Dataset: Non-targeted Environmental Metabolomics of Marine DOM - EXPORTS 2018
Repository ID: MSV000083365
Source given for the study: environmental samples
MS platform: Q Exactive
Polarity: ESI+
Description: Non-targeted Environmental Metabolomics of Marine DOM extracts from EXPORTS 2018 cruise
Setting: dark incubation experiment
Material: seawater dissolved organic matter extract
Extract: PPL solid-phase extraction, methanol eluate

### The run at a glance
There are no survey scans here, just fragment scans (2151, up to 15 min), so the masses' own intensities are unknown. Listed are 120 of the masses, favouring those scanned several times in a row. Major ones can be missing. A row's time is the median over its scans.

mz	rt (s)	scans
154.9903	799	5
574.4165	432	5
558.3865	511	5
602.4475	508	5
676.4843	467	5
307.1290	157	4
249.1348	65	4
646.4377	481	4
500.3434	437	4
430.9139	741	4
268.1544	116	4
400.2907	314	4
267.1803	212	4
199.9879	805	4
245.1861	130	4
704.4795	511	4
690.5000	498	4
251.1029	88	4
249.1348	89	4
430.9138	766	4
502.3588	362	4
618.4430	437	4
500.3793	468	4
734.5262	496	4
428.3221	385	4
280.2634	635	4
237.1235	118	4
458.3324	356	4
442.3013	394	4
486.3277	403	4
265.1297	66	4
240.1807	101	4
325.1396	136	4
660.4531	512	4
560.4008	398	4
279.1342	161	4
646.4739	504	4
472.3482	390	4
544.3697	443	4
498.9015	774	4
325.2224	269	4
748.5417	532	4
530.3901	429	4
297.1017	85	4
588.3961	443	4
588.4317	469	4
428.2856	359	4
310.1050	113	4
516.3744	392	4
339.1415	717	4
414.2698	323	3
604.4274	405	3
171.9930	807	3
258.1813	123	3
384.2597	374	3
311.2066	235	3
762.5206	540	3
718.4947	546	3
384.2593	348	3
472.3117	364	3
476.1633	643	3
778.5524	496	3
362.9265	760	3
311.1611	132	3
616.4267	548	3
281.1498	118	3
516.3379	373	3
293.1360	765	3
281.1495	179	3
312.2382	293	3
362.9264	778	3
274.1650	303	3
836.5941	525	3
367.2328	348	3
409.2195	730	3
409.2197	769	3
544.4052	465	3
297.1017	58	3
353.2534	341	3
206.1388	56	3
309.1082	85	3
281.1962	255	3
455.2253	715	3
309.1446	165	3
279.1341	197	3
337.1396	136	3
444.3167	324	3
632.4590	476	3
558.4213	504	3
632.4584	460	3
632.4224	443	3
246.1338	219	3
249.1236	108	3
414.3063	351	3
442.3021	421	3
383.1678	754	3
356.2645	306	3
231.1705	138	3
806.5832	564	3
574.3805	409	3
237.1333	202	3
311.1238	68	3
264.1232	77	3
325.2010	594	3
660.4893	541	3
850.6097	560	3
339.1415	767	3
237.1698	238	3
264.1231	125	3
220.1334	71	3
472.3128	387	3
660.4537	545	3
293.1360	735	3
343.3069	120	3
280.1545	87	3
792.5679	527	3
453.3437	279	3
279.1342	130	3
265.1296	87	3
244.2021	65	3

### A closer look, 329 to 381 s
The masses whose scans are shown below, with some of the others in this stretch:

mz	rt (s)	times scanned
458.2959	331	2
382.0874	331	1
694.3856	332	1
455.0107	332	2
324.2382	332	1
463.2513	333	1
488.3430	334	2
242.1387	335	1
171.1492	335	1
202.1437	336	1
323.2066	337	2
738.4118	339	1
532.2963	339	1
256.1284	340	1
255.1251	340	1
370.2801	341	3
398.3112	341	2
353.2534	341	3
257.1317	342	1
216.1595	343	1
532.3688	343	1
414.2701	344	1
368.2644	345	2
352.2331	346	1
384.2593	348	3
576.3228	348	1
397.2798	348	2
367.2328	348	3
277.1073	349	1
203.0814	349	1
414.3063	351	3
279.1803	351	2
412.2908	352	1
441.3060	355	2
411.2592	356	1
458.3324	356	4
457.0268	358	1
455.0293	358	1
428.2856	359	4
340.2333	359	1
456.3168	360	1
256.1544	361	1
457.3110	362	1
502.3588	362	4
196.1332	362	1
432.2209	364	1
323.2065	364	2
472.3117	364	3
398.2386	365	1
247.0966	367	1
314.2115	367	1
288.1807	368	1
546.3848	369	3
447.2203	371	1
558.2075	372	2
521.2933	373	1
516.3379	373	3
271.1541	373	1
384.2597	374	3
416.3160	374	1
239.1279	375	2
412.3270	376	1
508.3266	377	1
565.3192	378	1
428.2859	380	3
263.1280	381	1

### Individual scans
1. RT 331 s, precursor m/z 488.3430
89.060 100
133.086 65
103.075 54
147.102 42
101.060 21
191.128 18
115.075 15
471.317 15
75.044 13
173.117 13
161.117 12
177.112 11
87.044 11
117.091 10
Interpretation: C22H50NO10+; most likely C22H46O10 as [M+NH4]+. No structure assigned. (p = 0.98). Class: Organooxygen compounds.
Peak formulas, by exact mass: m/z 75.044 C3H7O2+; m/z 87.044 C4H7O2+; m/z 89.060 C4H9O2+; m/z 101.060 C5H9O2+; m/z 103.075 C5H11O2+; m/z 115.075 C6H11O2+; m/z 117.091 C6H13O2+; m/z 133.086 C6H13O3+; m/z 147.102 C7H15O3+; m/z 161.117 C8H17O3+; m/z 173.117 C9H17O3+; m/z 177.112 C8H17O4+; m/z 191.128 C9H19O4+; m/z 471.317 C22H47O10+ (loss of NH3)

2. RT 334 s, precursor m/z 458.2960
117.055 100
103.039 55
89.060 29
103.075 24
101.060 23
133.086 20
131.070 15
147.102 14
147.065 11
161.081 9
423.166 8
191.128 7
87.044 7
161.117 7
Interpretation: C20H44NO10+; most likely C20H40O10 as [M+NH4]+. No structure assigned. (p = 0.98). Class: Carboxylic acids and derivatives.
Ranked candidates for C20H40O10 [M+NH4]+: COC(=O)COCCOCCOCCOCCOCCOCCOCCOC(C)C 14%; CCOC(=O)CCOCCOCCOCCOCCOCCOCCOCCOC 4%; CCOCCOCCOCCOCCOCCOCCOCCOCCC(=O)OC 3%; other 79%
Peak formulas, by exact mass: m/z 87.044 C4H7O2+; m/z 89.060 C4H9O2+; m/z 101.060 C5H9O2+; m/z 103.039 C4H7O3+; m/z 103.075 C5H11O2+; m/z 117.055 C5H9O3+; m/z 131.070 C6H11O3+; m/z 133.086 C6H13O3+; m/z 147.065 C6H11O4+; m/z 147.102 C7H15O3+; m/z 161.081 C7H13O4+; m/z 161.117 C8H17O3+; m/z 191.128 C9H19O4+

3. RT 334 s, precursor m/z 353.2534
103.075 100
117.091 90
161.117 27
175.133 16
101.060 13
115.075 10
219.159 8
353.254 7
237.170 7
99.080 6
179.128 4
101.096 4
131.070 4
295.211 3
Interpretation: C17H37O7+; most likely C17H36O7 as [M+H]+. No structure assigned. (p = 0.98). Class: Organooxygen compounds.
Ranked candidates for C17H36O7 [M+H]+: CC(O)COC(C)COC(C)COC(C)COC(C)COCCO (in silico) 6%; CC(CO)OCC(C)OCC(C)OCC(C)OCC(C)OCCO (in silico) 6%; other 88%
Peak formulas, by exact mass: m/z 99.080 C6H11O+; m/z 101.060 C5H9O2+; m/z 101.096 C6H13O+; m/z 103.075 C5H11O2+; m/z 115.075 C6H11O2+; m/z 117.091 C6H13O2+; m/z 161.117 C8H17O3+; m/z 175.133 C9H19O3+; m/z 179.128 C8H19O4+; m/z 219.159 C11H23O4+; m/z 237.170 C11H25O5+; m/z 353.254 C17H37O7+ (precursor)

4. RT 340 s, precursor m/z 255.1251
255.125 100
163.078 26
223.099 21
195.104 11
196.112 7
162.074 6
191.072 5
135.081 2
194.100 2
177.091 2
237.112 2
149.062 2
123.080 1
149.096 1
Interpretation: Mass differences fit CH4O to 223.099, C2H4O2 to 195.104. Small ions: 123.080 C8H11O+. No confident formula. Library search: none.

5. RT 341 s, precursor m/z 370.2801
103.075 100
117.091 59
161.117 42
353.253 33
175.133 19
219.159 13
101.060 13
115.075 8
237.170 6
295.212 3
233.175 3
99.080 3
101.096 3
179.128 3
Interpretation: Appears at about the same time as scan 3, and together they fit one molecule, C17H36O7, as [M+H]+ there and [M+NH4]+ here. That would make the ion C17H40NO7+.
Ranked candidates for C17H36O7 [M+NH4]+: CC(O)COC(C)COC(C)COC(C)COC(C)COCCO (in silico) 7%; OCCCOCCCOCCCOCCCOCCOCCCO (in silico) 3%; other 90%
Peak formulas, by exact mass: m/z 101.060 C5H9O2+; m/z 103.075 C5H11O2+; m/z 115.075 C6H11O2+; m/z 117.091 C6H13O2+; m/z 161.117 C8H17O3+; m/z 175.133 C9H19O3+; m/z 237.170 C11H25O5+; m/z 353.253 C17H37O7+ (loss of NH3)

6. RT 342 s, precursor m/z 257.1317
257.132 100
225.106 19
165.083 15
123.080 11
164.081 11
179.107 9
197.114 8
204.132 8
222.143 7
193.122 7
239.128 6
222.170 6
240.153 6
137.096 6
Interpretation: Mass differences fit CH4O to 225.106. Small ions: 137.096 C9H13O+, 123.080 C8H11O+. No confident formula. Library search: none.

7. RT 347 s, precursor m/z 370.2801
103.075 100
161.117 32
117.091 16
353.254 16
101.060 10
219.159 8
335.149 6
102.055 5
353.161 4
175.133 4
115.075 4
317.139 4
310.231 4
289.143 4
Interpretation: This mass peaks at the same time as that of scan 3, and the two masses fit one molecule, C17H36O7, as [M+H]+ there and [M+NH4]+ here. That would make the ion C17H40NO7+.
Ranked candidates for C17H36O7 [M+NH4]+: CC(O)COC(C)COC(C)COC(C)COC(C)COCCO (in silico) 7%; OCCCOCCCOCCCOCCCOCCOCCCO (in silico) 3%; other 90%
Peak formulas, by exact mass: m/z 101.060 C5H9O2+; m/z 103.075 C5H11O2+; m/z 117.091 C6H13O2+; m/z 161.117 C8H17O3+; m/z 175.133 C9H19O3+; m/z 353.254 C17H37O7+ (loss of NH3)

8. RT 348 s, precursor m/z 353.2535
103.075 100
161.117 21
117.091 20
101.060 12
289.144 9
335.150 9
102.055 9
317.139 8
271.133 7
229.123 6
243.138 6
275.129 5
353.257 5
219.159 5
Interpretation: C17H37O7+; most likely C17H36O7 as [M+H]+. No structure assigned. (p = 0.96).
Peak formulas, by exact mass: m/z 101.060 C5H9O2+; m/z 103.075 C5H11O2+; m/z 117.091 C6H13O2+; m/z 161.117 C8H17O3+; m/z 219.159 C11H23O4+; m/z 353.257 C17H37O7+ (precursor)

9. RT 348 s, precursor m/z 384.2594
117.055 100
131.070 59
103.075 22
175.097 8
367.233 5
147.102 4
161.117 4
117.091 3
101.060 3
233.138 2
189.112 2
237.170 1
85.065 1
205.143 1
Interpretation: C17H38NO8+; most likely C17H34O8 as [M+NH4]+. No structure assigned. (p = 0.99).
Peak formulas, by exact mass: m/z 103.075 C5H11O2+; m/z 117.055 C5H9O3+; m/z 131.070 C6H11O3+; m/z 147.102 C7H15O3+; m/z 175.097 C8H15O4+; m/z 367.233 C17H35O8+ (loss of NH3)

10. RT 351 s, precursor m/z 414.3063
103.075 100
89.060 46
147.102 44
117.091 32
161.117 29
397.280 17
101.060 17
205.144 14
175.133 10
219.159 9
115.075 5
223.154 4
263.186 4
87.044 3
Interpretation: C19H44NO8+; most likely C19H40O8 as [M+NH4]+. No structure assigned. (p = 0.93).
Peak formulas, by exact mass: m/z 89.060 C4H9O2+; m/z 101.060 C5H9O2+; m/z 103.075 C5H11O2+; m/z 115.075 C6H11O2+; m/z 117.091 C6H13O2+; m/z 147.102 C7H15O3+; m/z 161.117 C8H17O3+; m/z 175.133 C9H19O3+; m/z 205.144 C10H21O4+; m/z 219.159 C11H23O4+; m/z 397.280 C19H41O8+ (loss of NH3)

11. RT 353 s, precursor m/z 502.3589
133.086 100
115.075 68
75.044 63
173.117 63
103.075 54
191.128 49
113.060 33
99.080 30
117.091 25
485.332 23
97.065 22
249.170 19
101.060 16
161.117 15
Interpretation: C23H52NO10+; most likely C23H48O10 as [M+NH4]+. No structure assigned. (p = 0.98).
Peak formulas, by exact mass: m/z 75.044 C3H7O2+; m/z 97.065 C6H9O+; m/z 99.080 C6H11O+; m/z 101.060 C5H9O2+; m/z 103.075 C5H11O2+; m/z 113.060 C6H9O2+; m/z 115.075 C6H11O2+; m/z 117.091 C6H13O2+; m/z 133.086 C6H13O3+; m/z 161.117 C8H17O3+; m/z 173.117 C9H17O3+; m/z 191.128 C9H19O4+; m/z 249.170 C12H25O5+; m/z 485.332 C23H49O10+ (loss of NH3)

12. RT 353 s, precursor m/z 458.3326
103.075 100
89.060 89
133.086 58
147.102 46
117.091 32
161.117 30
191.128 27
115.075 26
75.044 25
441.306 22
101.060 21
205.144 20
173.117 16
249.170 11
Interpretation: C21H48NO9+; most likely C21H44O9 as [M+NH4]+. No structure assigned. (p = 0.92). Class: Organooxygen compounds.
Peak formulas, by exact mass: m/z 75.044 C3H7O2+; m/z 89.060 C4H9O2+; m/z 101.060 C5H9O2+; m/z 103.075 C5H11O2+; m/z 115.075 C6H11O2+; m/z 117.091 C6H13O2+; m/z 133.086 C6H13O3+; m/z 147.102 C7H15O3+; m/z 161.117 C8H17O3+; m/z 173.117 C9H17O3+; m/z 191.128 C9H19O4+; m/z 205.144 C10H21O4+; m/z 249.170 C12H25O5+; m/z 441.306 C21H45O9+ (loss of NH3)

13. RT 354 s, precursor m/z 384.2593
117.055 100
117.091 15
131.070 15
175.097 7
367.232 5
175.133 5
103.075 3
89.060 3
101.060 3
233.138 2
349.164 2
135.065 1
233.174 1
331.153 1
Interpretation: C17H38NO8+; most likely C17H34O8 as [M+NH4]+. No structure assigned. (p = 0.98). Class: Carboxylic acids and derivatives.
Peak formulas, by exact mass: m/z 117.055 C5H9O3+; m/z 117.091 C6H13O2+; m/z 131.070 C6H11O3+; m/z 175.097 C8H15O4+; m/z 175.133 C9H19O3+

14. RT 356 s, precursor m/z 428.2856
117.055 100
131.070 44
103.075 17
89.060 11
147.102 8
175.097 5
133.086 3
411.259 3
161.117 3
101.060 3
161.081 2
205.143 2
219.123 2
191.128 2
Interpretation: C19H42NO9+; most likely C19H38O9 as [M+NH4]+. No structure assigned. (p = 0.95).
Peak formulas, by exact mass: m/z 89.060 C4H9O2+; m/z 103.075 C5H11O2+; m/z 117.055 C5H9O3+; m/z 131.070 C6H11O3+; m/z 147.102 C7H15O3+; m/z 175.097 C8H15O4+

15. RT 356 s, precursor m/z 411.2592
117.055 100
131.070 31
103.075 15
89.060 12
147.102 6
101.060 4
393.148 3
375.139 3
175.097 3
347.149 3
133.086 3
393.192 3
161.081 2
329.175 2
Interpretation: Elutes with scan 14, and together they fit one molecule, C19H38O9, as [M+NH4]+ there and [M+H]+ here. The ion is then C19H39O9+.
Ranked candidates for C19H38O9 [M+H]+: CC(C)(C)OC(=O)CCOCCOCCOCCOCCOCCOCCO 29%; CCCCOCCOCCOCCOCCOCCOCCOCC(=O)OC 7%; CCCOCCOCCOCCOCCOCCOCCOCC(=O)OCC 4%; other 60%
Peak formulas, by exact mass: m/z 89.060 C4H9O2+; m/z 103.075 C5H11O2+; m/z 117.055 C5H9O3+; m/z 131.070 C6H11O3+; m/z 147.102 C7H15O3+

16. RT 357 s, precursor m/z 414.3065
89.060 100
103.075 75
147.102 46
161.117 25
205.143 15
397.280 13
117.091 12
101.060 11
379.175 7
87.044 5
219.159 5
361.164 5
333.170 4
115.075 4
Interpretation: C19H44NO8+; most likely C19H40O8 as [M+NH4]+. No structure assigned. (p = 0.90).
Peak formulas, by exact mass: m/z 87.044 C4H7O2+; m/z 89.060 C4H9O2+; m/z 101.060 C5H9O2+; m/z 103.075 C5H11O2+; m/z 117.091 C6H13O2+; m/z 147.102 C7H15O3+; m/z 161.117 C8H17O3+; m/z 205.143 C10H21O4+; m/z 219.159 C11H23O4+; m/z 397.280 C19H41O8+ (loss of NH3)

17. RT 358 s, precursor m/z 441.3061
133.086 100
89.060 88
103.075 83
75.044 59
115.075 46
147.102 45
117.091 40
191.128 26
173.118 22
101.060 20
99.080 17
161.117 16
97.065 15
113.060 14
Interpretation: Comes out with scan 12, and together they fit one molecule, C21H44O9, as [M+NH4]+ there and [M+H]+ here. The ion is then C21H45O9+.
Peak formulas, by exact mass: m/z 75.044 C3H7O2+; m/z 89.060 C4H9O2+; m/z 97.065 C6H9O+; m/z 99.080 C6H11O+; m/z 101.060 C5H9O2+; m/z 103.075 C5H11O2+; m/z 113.060 C6H9O2+; m/z 115.075 C6H11O2+; m/z 117.091 C6H13O2+; m/z 133.086 C6H13O3+; m/z 147.102 C7H15O3+; m/z 161.117 C8H17O3+; m/z 173.118 C9H17O3+; m/z 191.128 C9H19O4+

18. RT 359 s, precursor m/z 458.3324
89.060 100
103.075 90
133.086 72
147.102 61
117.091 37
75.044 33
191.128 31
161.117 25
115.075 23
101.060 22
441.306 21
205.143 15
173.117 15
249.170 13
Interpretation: C21H48NO9+; most likely C21H44O9 as [M+NH4]+. No structure assigned. (p = 0.92).
Peak formulas, by exact mass: m/z 75.044 C3H7O2+; m/z 89.060 C4H9O2+; m/z 101.060 C5H9O2+; m/z 103.075 C5H11O2+; m/z 115.075 C6H11O2+; m/z 117.091 C6H13O2+; m/z 133.086 C6H13O3+; m/z 147.102 C7H15O3+; m/z 161.117 C8H17O3+; m/z 173.117 C9H17O3+; m/z 191.128 C9H19O4+; m/z 205.143 C10H21O4+; m/z 249.170 C12H25O5+; m/z 441.306 C21H45O9+ (loss of NH3)

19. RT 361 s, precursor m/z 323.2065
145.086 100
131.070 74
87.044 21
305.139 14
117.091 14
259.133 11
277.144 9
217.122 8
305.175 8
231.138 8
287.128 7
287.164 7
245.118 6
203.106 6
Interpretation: The ion is C15H31O7+. This ion alone may not settle the call. (p = 0.94).
Peak formulas, by exact mass: m/z 87.044 C4H7O2+; m/z 117.091 C6H13O2+; m/z 131.070 C6H11O3+; m/z 145.086 C7H13O3+

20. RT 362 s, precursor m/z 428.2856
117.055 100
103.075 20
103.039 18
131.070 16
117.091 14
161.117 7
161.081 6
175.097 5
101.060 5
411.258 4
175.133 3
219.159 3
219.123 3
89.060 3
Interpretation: C19H42NO9+; most likely C19H38O9 as [M+NH4]+. No structure assigned. (p = 0.98).
Peak formulas, by exact mass: m/z 101.060 C5H9O2+; m/z 103.039 C4H7O3+; m/z 103.075 C5H11O2+; m/z 117.055 C5H9O3+; m/z 117.091 C6H13O2+; m/z 131.070 C6H11O3+; m/z 161.081 C7H13O4+; m/z 161.117 C8H17O3+; m/z 175.097 C8H15O4+

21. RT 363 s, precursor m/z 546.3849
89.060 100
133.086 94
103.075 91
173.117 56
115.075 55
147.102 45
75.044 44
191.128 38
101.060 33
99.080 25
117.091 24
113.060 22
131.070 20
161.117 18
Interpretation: C25H56NO11+; most likely C25H52O11 as [M+NH4]+. No structure assigned. (p = 1.00).
Peak formulas, by exact mass: m/z 75.044 C3H7O2+; m/z 89.060 C4H9O2+; m/z 99.080 C6H11O+; m/z 101.060 C5H9O2+; m/z 103.075 C5H11O2+; m/z 113.060 C6H9O2+; m/z 115.075 C6H11O2+; m/z 117.091 C6H13O2+; m/z 131.070 C6H11O3+; m/z 133.086 C6H13O3+; m/z 147.102 C7H15O3+; m/z 161.117 C8H17O3+; m/z 173.117 C9H17O3+; m/z 191.128 C9H19O4+

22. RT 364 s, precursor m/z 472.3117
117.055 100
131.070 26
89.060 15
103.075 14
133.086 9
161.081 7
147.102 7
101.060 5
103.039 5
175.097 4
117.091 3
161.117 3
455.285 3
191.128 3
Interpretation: C21H46NO10+; most likely C21H42O10 as [M+NH4]+. No structure assigned. (p = 0.98). Class: Carboxylic acids and derivatives.
Ranked candidates for C21H42O10 [M+NH4]+: COC(=O)CCOCCOCCOCCOCCOCCOCCOCCOC(C)C 25%; CCOCCOCCOCCOCCOCCOCCOCCOCCC(=O)OCC 12%; CCCOCCOCCOCCOCCOCCOCCOCCOCCC(=O)OC 3%; other 60%
Peak formulas, by exact mass: m/z 89.060 C4H9O2+; m/z 101.060 C5H9O2+; m/z 103.039 C4H7O3+; m/z 103.075 C5H11O2+; m/z 117.055 C5H9O3+; m/z 131.070 C6H11O3+; m/z 133.086 C6H13O3+; m/z 147.102 C7H15O3+; m/z 161.081 C7H13O4+; m/z 175.097 C8H15O4+

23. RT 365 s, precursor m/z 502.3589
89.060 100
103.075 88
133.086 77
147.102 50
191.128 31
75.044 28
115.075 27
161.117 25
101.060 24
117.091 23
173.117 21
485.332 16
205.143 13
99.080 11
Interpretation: C23H52NO10+; most likely C23H48O10 as [M+NH4]+. No structure assigned. (p = 0.97).
Peak formulas, by exact mass: m/z 75.044 C3H7O2+; m/z 89.060 C4H9O2+; m/z 99.080 C6H11O+; m/z 101.060 C5H9O2+; m/z 103.075 C5H11O2+; m/z 115.075 C6H11O2+; m/z 117.091 C6H13O2+; m/z 133.086 C6H13O3+; m/z 147.102 C7H15O3+; m/z 161.117 C8H17O3+; m/z 173.117 C9H17O3+; m/z 191.128 C9H19O4+; m/z 205.143 C10H21O4+; m/z 485.332 C23H49O10+ (loss of NH3)

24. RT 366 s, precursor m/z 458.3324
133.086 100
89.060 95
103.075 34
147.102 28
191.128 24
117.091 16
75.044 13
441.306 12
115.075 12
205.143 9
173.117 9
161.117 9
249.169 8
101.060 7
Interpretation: C21H48NO9+; most likely C21H44O9 as [M+NH4]+. No structure assigned. (p = 0.90).
Peak formulas, by exact mass: m/z 75.044 C3H7O2+; m/z 89.060 C4H9O2+; m/z 101.060 C5H9O2+; m/z 103.075 C5H11O2+; m/z 115.075 C6H11O2+; m/z 117.091 C6H13O2+; m/z 133.086 C6H13O3+; m/z 147.102 C7H15O3+; m/z 161.117 C8H17O3+; m/z 173.117 C9H17O3+; m/z 191.128 C9H19O4+; m/z 205.143 C10H21O4+; m/z 249.169 C12H25O5+; m/z 441.306 C21H45O9+ (loss of NH3)

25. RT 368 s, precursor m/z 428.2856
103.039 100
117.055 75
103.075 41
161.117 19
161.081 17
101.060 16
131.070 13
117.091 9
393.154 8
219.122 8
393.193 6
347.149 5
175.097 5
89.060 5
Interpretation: C19H42NO9+; most likely C19H38O9 as [M+NH4]+. No structure assigned. (p = 0.94).
Peak formulas, by exact mass: m/z 89.060 C4H9O2+; m/z 101.060 C5H9O2+; m/z 103.039 C4H7O3+; m/z 103.075 C5H11O2+; m/z 117.055 C5H9O3+; m/z 117.091 C6H13O2+; m/z 131.070 C6H11O3+; m/z 161.081 C7H13O4+; m/z 161.117 C8H17O3+; m/z 175.097 C8H15O4+; m/z 219.122 C10H19O5+

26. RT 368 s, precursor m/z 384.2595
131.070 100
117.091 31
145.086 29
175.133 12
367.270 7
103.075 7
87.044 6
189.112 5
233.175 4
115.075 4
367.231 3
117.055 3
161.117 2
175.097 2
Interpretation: C17H38NO8+; most likely C17H34O8 as [M+NH4]+. No structure assigned. (p = 0.98).
Peak formulas, by exact mass: m/z 87.044 C4H7O2+; m/z 103.075 C5H11O2+; m/z 117.091 C6H13O2+; m/z 131.070 C6H11O3+; m/z 145.086 C7H13O3+; m/z 175.133 C9H19O3+; m/z 189.112 C9H17O4+

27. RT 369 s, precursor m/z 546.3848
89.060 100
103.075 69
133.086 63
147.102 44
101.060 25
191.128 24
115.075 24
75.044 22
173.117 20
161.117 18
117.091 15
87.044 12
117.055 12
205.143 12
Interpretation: C25H56NO11+; most likely C25H52O11 as [M+NH4]+. No structure assigned. (p = 0.91). Class: Organooxygen compounds.
Ranked candidates for C25H52O11 [M+NH4]+: CCCCOCCOCCOCCOCCOCCOCCOCCOCCOCCOCCOC 10%; other 90%
Peak formulas, by exact mass: m/z 75.044 C3H7O2+; m/z 87.044 C4H7O2+; m/z 89.060 C4H9O2+; m/z 101.060 C5H9O2+; m/z 103.075 C5H11O2+; m/z 115.075 C6H11O2+; m/z 117.055 C5H9O3+; m/z 117.091 C6H13O2+; m/z 133.086 C6H13O3+; m/z 147.102 C7H15O3+; m/z 161.117 C8H17O3+; m/z 173.117 C9H17O3+; m/z 191.128 C9H19O4+; m/z 205.143 C10H21O4+

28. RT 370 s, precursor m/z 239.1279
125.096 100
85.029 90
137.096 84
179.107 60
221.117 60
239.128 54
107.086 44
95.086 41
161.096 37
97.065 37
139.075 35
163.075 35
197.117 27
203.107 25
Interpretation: C13H19O4+; most likely C13H18O4 as [M+H]+. No structure assigned. (p = 0.96).
Peak formulas, by exact mass: m/z 85.029 C4H5O2+; m/z 95.086 C7H11+; m/z 97.065 C6H9O+; m/z 107.086 C8H11+; m/z 125.096 C8H13O+; m/z 137.096 C9H13O+; m/z 139.075 C8H11O2+; m/z 161.096 C11H13O+ (loss of C2H6O3); m/z 163.075 C10H11O2+ (loss of C3H8O2); m/z 179.107 C11H15O2+ (loss of C2H4O2); m/z 197.117 C11H17O3+ (loss of C2H2O); m/z 203.107 C13H15O2+ (loss of 2 H2O); m/z 221.117 C13H17O3+ (loss of H2O); m/z 239.128 C13H19O4+ (precursor)

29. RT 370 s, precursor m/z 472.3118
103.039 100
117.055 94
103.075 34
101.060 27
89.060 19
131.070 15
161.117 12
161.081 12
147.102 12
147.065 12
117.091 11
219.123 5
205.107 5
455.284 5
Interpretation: C21H46NO10+; most likely C21H42O10 as [M+NH4]+. No structure assigned. (p = 0.99).
Ranked candidates for C21H42O10 [M+NH4]+: CCCCOCCOCCOCCOCCOCCOCCOCCOCC(=O)OC 7%; CCCOCCOCCOCCOCCOCCOCCOCCOCCC(=O)OC 4%; COC(=O)CCOCCOCCOCCOCCOCCOCCOCCOC(C)C 3%; other 86%
Peak formulas, by exact mass: m/z 89.060 C4H9O2+; m/z 101.060 C5H9O2+; m/z 103.039 C4H7O3+; m/z 103.075 C5H11O2+; m/z 117.055 C5H9O3+; m/z 117.091 C6H13O2+; m/z 131.070 C6H11O3+; m/z 147.065 C6H11O4+; m/z 147.102 C7H15O3+; m/z 161.081 C7H13O4+; m/z 161.117 C8H17O3+; m/z 205.107 C9H17O5+; m/z 219.123 C10H19O5+; m/z 455.284 C21H43O10+ (loss of NH3)

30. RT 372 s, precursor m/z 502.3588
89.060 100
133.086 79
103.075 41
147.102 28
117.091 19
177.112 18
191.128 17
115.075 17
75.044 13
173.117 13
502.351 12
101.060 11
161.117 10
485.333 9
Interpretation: C23H52NO10+; most likely C23H48O10 as [M+NH4]+. No structure assigned. (p = 0.97). Class: Organooxygen compounds.
Peak formulas, by exact mass: m/z 75.044 C3H7O2+; m/z 89.060 C4H9O2+; m/z 101.060 C5H9O2+; m/z 103.075 C5H11O2+; m/z 115.075 C6H11O2+; m/z 117.091 C6H13O2+; m/z 133.086 C6H13O3+; m/z 147.102 C7H15O3+; m/z 161.117 C8H17O3+; m/z 173.117 C9H17O3+; m/z 177.112 C8H17O4+; m/z 191.128 C9H19O4+; m/z 485.333 C23H49O10+ (loss of NH3)

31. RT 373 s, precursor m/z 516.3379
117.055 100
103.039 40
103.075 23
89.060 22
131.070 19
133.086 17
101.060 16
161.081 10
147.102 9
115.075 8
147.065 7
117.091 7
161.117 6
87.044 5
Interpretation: C23H50NO11+; most likely C23H46O11 as [M+NH4]+. No structure assigned. (p = 0.99).
Peak formulas, by exact mass: m/z 87.044 C4H7O2+; m/z 89.060 C4H9O2+; m/z 101.060 C5H9O2+; m/z 103.039 C4H7O3+; m/z 103.075 C5H11O2+; m/z 115.075 C6H11O2+; m/z 117.055 C5H9O3+; m/z 117.091 C6H13O2+; m/z 131.070 C6H11O3+; m/z 133.086 C6H13O3+; m/z 147.065 C6H11O4+; m/z 147.102 C7H15O3+; m/z 161.081 C7H13O4+; m/z 161.117 C8H17O3+

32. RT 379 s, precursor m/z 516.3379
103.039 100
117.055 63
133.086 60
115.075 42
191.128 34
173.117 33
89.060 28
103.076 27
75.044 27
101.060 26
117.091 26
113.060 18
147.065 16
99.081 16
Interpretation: C23H50NO11+; most likely C23H46O11 as [M+NH4]+. No structure assigned. (p = 0.97).
Peak formulas, by exact mass: m/z 75.044 C3H7O2+; m/z 89.060 C4H9O2+; m/z 99.081 C6H11O+; m/z 101.060 C5H9O2+; m/z 103.039 C4H7O3+; m/z 103.076 C5H11O2+; m/z 113.060 C6H9O2+; m/z 115.075 C6H11O2+; m/z 117.055 C5H9O3+; m/z 117.091 C6H13O2+; m/z 133.086 C6H13O3+; m/z 147.065 C6H11O4+; m/z 173.117 C9H17O3+; m/z 191.128 C9H19O4+

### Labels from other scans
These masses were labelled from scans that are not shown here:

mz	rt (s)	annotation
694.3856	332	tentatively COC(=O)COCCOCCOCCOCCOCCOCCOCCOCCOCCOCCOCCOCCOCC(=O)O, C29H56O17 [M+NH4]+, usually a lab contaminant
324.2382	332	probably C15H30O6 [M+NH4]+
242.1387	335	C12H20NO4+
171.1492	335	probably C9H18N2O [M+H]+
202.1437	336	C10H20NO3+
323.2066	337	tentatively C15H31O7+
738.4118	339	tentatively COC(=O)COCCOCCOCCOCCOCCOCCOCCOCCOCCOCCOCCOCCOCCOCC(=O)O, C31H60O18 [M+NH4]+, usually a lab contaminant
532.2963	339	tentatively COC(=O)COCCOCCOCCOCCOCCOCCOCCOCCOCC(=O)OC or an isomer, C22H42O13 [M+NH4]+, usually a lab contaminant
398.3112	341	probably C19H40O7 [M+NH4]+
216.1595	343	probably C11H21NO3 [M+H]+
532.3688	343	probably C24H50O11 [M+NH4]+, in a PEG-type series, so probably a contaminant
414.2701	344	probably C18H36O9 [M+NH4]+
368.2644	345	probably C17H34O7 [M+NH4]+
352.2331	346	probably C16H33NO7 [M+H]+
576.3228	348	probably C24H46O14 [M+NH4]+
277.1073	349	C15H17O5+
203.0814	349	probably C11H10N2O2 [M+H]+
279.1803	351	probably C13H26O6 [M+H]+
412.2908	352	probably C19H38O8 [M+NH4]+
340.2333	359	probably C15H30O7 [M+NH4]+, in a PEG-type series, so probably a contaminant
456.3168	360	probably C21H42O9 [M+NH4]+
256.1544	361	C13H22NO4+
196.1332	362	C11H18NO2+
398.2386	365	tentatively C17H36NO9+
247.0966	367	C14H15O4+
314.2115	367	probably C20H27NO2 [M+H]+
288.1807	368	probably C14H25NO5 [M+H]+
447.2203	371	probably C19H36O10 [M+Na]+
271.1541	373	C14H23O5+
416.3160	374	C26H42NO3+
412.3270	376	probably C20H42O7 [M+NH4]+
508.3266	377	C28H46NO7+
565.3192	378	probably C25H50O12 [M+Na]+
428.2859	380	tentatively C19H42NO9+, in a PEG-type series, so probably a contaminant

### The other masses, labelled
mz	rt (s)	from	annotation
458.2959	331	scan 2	probably C20H40O10 [M+NH4]+
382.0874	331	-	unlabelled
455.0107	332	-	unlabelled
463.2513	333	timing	probably [M+Na]+ of the molecule that gives 458.2959 (C20H40O10)
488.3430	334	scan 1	probably C22H46O10 [M+NH4]+, in a PEG-type series, so probably a contaminant
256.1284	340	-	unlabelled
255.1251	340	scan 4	unlabelled
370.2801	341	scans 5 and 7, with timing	probably [M+NH4]+ of the molecule that gives 353.2534 (C17H36O7)
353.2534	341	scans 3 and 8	probably C17H36O7 [M+H]+
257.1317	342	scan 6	unlabelled
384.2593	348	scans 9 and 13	probably C17H34O8 [M+NH4]+, in a PEG-type series, so probably a contaminant
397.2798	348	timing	probably [M+H]+ of the molecule that gives 414.3063 (C19H40O8), in a PEG-type series, so probably a contaminant
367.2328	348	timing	probably [M+H]+ of the molecule that gives 384.2593 (C17H34O8), in a PEG-type series, so probably a contaminant
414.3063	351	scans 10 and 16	probably C19H40O8 [M+NH4]+, in a PEG-type series, so probably a contaminant
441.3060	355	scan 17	probably C21H44O9 [M+H]+
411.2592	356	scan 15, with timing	probably [M+H]+ of the molecule that gives 428.2856 (C19H38O9), in a PEG-type series, so probably a contaminant
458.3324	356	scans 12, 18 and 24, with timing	probably [M+NH4]+ of the molecule that gives 441.3060 (C21H44O9)
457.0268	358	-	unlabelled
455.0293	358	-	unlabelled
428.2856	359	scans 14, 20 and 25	probably C19H38O9 [M+NH4]+, in a PEG-type series, so probably a contaminant
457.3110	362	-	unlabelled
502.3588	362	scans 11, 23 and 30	probably C23H48O10 [M+NH4]+, in a PEG-type series, so probably a contaminant
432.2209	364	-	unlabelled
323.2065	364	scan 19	probably C15H31O7+
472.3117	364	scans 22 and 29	probably C21H42O10 [M+NH4]+, in a PEG-type series, so probably a contaminant
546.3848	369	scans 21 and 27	probably C25H52O11 [M+NH4]+, in a PEG-type series, so probably a contaminant
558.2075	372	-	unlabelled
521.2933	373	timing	probably [M+Na]+ of the molecule that gives 516.3379 (C23H46O11), in a PEG-type series, so probably a contaminant
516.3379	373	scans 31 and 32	probably C23H46O11 [M+NH4]+, in a PEG-type series, so probably a contaminant
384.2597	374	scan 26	probably C17H34O8 [M+NH4]+, in a PEG-type series, so probably a contaminant
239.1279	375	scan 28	probably C13H18O4 [M+H]+
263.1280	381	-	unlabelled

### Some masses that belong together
- At 331 s, 2 masses probably come from one molecule, C20H40O10: 458.2959 [M+NH4]+ and 463.2513 [M+Na]+.
- At 341 s, 2 masses probably come from one molecule, C17H36O7: 353.2534 [M+H]+ and 370.2801 [M+NH4]+.
- At 348 s, 2 masses probably come from one molecule, C17H34O8, in a PEG-type series, so probably a contaminant: 384.2593 [M+NH4]+ and 367.2328 [M+H]+.
- At 351 s, 2 masses probably come from one molecule, C19H40O8, in a PEG-type series, so probably a contaminant: 414.3063 [M+NH4]+ and 397.2798 [M+H]+.
- At 355 s, 2 masses probably come from one molecule, C21H44O9: 441.3060 [M+H]+ and 458.3324 [M+NH4]+.
- At 359 s, 2 masses probably come from one molecule, C19H38O9, in a PEG-type series, so probably a contaminant: 428.2856 [M+NH4]+ and 411.2592 [M+H]+.
- At 373 s, 2 masses probably come from one molecule, C23H46O11, in a PEG-type series, so probably a contaminant: 516.3379 [M+NH4]+ and 521.2933 [M+Na]+.